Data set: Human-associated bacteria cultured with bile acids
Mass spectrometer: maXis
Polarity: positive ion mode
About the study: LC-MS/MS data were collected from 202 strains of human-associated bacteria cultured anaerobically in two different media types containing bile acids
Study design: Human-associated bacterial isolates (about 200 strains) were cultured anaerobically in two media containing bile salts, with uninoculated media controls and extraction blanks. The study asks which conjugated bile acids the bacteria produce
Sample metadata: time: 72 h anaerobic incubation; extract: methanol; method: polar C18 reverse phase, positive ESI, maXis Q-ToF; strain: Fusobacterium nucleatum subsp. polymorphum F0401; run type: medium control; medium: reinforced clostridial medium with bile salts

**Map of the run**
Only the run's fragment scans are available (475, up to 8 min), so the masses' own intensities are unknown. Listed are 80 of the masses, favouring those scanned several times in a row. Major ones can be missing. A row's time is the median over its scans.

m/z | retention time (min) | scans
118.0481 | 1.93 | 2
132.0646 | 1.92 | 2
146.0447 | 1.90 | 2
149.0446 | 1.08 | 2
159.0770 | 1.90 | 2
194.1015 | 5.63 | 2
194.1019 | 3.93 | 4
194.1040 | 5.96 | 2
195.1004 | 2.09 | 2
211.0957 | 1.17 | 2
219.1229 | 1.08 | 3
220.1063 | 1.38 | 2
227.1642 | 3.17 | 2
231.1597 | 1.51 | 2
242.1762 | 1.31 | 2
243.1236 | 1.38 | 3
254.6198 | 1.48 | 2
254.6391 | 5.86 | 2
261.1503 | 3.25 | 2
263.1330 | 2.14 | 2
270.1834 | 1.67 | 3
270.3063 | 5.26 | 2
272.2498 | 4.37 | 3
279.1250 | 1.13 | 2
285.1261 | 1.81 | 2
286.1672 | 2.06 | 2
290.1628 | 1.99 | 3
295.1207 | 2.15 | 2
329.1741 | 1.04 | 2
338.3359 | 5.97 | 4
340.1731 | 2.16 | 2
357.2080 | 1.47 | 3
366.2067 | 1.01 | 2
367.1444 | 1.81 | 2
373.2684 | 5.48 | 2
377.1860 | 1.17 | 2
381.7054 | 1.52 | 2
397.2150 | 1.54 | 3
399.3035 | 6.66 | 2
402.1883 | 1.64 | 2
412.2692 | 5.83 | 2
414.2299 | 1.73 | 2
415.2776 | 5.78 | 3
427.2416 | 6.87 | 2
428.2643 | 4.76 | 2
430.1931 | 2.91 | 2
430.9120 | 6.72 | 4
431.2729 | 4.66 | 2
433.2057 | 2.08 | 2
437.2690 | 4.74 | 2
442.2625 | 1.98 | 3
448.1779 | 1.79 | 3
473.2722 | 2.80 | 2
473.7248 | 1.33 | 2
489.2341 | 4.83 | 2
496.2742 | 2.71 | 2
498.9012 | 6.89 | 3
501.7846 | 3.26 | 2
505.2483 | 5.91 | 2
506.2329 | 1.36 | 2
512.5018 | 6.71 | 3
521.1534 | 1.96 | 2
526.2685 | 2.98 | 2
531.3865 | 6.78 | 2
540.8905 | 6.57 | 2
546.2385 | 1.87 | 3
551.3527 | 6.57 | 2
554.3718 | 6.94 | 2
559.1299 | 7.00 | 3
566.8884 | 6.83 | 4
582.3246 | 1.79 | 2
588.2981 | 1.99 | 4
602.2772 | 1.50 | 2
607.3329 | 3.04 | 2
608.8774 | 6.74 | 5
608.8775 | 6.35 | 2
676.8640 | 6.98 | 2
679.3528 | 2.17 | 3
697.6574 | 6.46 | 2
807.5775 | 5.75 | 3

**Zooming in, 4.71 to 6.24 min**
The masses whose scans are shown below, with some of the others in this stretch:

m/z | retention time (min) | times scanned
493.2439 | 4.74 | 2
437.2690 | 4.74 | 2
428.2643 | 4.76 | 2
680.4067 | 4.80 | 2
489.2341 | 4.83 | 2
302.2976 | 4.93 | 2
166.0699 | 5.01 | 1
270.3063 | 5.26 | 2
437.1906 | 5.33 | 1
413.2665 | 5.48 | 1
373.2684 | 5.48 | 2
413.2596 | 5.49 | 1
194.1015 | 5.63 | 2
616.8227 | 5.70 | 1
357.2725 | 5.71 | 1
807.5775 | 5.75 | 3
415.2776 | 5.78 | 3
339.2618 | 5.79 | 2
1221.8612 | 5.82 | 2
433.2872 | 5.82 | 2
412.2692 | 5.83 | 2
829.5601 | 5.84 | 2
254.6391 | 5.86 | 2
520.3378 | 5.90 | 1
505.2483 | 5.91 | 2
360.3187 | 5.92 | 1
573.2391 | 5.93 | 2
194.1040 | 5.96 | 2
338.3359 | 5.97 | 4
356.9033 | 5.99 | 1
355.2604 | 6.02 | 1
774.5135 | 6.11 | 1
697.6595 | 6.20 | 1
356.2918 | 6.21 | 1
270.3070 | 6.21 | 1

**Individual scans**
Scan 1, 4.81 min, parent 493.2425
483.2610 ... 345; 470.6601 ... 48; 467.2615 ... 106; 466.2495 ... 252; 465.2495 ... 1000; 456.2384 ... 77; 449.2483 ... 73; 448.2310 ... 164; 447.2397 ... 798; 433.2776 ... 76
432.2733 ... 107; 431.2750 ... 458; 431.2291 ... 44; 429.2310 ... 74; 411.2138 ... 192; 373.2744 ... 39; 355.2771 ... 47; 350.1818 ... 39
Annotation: Best ion formula, uncertain: C27H33N4O5+. This scan alone may not settle the call.
Fragment ions: 411.2138 C23H29N3O4+•; 447.2397 C26H31N4O3+; 465.2495 C26H33N4O4+

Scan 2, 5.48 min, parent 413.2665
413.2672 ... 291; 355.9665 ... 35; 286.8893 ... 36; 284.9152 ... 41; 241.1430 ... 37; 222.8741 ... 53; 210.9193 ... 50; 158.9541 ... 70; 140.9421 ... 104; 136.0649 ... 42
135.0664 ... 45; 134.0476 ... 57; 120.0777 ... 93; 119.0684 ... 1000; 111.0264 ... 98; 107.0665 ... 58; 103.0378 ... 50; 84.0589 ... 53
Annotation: Best ion formula, uncertain: C24H38NaO4+. This scan alone may not settle the call.

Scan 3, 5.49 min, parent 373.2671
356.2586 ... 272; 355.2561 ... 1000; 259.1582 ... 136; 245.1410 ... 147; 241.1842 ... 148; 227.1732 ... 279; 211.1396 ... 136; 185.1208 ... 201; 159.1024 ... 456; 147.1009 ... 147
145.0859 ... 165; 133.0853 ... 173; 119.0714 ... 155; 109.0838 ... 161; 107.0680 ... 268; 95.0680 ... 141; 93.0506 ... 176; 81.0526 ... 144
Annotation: Precursor loses H2O to 355.2561. By mass alone: 159.1024 C8H15O3+. No formula scored well. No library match.

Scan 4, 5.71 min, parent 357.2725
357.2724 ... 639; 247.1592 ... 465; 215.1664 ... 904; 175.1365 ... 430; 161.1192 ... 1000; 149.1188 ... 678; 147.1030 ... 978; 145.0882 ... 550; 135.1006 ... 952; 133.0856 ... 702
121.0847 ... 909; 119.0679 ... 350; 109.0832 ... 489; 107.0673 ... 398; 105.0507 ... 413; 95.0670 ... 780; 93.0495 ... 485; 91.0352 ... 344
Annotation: By mass alone: 135.1006 C6H15O3+. No formula scored well. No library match.

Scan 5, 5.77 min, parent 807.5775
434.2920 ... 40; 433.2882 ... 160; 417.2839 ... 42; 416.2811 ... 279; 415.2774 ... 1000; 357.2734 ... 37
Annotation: The ion is C48H80NaO8+. This scan alone may not settle the call. Some main peaks are unassigned, so the spectrum may be mixed.

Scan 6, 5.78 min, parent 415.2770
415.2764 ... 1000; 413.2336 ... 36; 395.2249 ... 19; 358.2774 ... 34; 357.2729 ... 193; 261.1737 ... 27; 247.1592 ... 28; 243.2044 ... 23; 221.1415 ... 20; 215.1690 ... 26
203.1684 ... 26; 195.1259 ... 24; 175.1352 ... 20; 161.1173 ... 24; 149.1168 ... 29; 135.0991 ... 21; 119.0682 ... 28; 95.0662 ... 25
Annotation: By mass alone: 149.1168 C7H17O3+. No formula scored well. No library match.

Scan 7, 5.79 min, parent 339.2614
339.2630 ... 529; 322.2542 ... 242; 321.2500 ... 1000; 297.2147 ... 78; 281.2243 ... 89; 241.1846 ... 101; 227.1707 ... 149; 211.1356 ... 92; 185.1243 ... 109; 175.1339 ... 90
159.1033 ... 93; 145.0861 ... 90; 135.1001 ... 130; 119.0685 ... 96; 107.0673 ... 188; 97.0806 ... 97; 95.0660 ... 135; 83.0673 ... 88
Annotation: Precursor loses H2O to 321.2500. By mass alone: 145.0861 C7H13O3+. No formula scored well. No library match.

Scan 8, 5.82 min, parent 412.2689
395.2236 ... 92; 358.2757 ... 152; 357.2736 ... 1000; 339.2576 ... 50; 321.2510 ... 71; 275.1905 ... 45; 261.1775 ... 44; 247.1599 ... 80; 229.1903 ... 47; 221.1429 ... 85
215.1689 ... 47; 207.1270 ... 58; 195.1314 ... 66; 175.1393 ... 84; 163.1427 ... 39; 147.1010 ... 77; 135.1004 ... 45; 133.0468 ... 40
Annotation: Best ion formula, uncertain: C22H38NO6+. This scan alone may not settle the call. Some main peaks are unassigned, so the spectrum may be mixed.

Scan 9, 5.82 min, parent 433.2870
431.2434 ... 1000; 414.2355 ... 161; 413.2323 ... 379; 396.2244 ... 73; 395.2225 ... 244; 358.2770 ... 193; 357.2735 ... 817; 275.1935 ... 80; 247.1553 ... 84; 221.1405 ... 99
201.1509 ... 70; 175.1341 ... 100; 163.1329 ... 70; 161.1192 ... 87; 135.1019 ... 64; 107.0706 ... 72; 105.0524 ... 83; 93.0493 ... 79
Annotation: By mass alone: 163.1329 C8H19O3+, 135.1019 C6H15O3+, 107.0706 C4H11O3+. No formula scored well. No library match.

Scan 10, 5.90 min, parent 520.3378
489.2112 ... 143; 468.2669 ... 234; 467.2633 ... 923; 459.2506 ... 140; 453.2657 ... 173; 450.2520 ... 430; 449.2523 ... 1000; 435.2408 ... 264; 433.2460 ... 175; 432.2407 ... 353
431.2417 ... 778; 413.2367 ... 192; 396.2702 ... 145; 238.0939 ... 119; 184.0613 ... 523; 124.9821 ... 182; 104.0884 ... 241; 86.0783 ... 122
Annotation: Best ion formula, uncertain: C26H51NO7P+. This scan alone may not settle the call. Some main peaks are unassigned, so the spectrum may be mixed.

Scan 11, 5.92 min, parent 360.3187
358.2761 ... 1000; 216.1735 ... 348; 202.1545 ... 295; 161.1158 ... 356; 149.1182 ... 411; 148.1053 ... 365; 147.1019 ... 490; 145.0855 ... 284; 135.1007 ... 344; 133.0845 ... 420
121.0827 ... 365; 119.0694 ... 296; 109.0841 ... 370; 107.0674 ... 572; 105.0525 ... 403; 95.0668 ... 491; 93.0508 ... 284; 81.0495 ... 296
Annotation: By mass alone: 147.1019 C7H15O3+, 135.1007 C6H15O3+, 119.0694 C5H11O3+. No formula scored well. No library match.

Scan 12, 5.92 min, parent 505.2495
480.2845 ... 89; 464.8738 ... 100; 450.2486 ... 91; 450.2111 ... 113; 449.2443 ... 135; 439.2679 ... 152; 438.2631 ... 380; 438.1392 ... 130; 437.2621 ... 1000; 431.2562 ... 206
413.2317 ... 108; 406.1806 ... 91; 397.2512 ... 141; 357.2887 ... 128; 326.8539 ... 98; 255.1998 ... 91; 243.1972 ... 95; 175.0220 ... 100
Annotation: Best ion formula, uncertain: C25H37N4O5S+. This scan alone may not settle the call.

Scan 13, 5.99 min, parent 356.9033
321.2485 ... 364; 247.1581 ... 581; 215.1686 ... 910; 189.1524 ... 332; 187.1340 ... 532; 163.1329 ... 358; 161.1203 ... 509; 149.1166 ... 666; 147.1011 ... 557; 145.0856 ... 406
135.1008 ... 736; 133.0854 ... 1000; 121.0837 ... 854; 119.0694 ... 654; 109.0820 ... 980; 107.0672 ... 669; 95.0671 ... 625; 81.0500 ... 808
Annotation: By mass alone: 149.1166 C7H17O3+, 135.1008 C6H15O3+, 119.0694 C5H11O3+. No formula scored well. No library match.

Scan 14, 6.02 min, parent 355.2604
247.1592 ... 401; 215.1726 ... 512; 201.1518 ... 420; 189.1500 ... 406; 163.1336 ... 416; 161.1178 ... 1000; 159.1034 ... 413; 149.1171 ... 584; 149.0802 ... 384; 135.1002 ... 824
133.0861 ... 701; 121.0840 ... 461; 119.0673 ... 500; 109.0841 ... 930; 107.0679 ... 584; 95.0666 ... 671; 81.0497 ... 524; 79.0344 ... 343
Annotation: By mass alone: 163.1336 C8H19O3+, 161.1178 C8H17O3+, 149.1171 C7H17O3+, 133.0861 C6H13O3+. No formula scored well. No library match.

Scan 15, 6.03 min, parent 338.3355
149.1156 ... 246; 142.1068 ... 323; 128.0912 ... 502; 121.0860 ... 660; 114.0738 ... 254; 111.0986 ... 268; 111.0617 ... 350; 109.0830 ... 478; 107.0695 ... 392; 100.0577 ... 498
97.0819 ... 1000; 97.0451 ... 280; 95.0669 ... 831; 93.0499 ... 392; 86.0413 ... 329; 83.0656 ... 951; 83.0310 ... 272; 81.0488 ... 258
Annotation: By mass alone: 121.0860 C5H13O3+, 107.0695 C4H11O3+. No formula scored well. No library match.

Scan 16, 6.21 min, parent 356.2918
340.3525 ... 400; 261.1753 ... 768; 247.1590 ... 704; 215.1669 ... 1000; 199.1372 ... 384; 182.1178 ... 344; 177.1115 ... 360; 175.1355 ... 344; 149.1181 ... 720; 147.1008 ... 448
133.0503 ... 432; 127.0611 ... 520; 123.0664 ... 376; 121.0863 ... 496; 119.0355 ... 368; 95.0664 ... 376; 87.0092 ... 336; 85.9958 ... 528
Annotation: By mass alone: 149.1181 C7H17O3+, 121.0863 C5H13O3+. No formula scored well. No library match.

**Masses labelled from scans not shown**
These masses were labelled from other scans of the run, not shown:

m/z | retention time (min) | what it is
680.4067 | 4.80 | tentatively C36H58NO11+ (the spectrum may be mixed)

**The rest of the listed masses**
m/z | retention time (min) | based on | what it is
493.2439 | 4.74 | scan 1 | tentatively C27H33N4O5+
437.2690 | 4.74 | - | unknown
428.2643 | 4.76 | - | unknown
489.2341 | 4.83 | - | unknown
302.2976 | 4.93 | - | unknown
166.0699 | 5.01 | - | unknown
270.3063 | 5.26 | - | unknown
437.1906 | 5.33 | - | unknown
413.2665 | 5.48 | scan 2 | tentatively C24H38NaO4+
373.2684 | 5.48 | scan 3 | unknown
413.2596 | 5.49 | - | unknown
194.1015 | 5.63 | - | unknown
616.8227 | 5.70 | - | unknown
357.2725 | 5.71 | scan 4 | unknown
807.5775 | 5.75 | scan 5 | probably C48H80NaO8+ (the spectrum may be mixed)
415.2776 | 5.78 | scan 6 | unknown
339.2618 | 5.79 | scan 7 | unknown
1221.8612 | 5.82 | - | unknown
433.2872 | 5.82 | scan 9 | unknown
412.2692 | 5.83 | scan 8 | tentatively C22H38NO6+ (the spectrum may be mixed)
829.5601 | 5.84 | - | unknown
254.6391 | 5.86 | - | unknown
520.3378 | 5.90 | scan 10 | tentatively C26H51NO7P+ (the spectrum may be mixed)
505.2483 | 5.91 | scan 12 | tentatively C25H37N4O5S+
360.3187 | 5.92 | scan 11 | unknown
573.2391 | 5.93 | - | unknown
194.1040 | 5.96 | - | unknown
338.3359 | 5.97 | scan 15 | unknown
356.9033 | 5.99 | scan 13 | unknown
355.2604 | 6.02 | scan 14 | unknown
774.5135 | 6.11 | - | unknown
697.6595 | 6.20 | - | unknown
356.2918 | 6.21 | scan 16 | unknown
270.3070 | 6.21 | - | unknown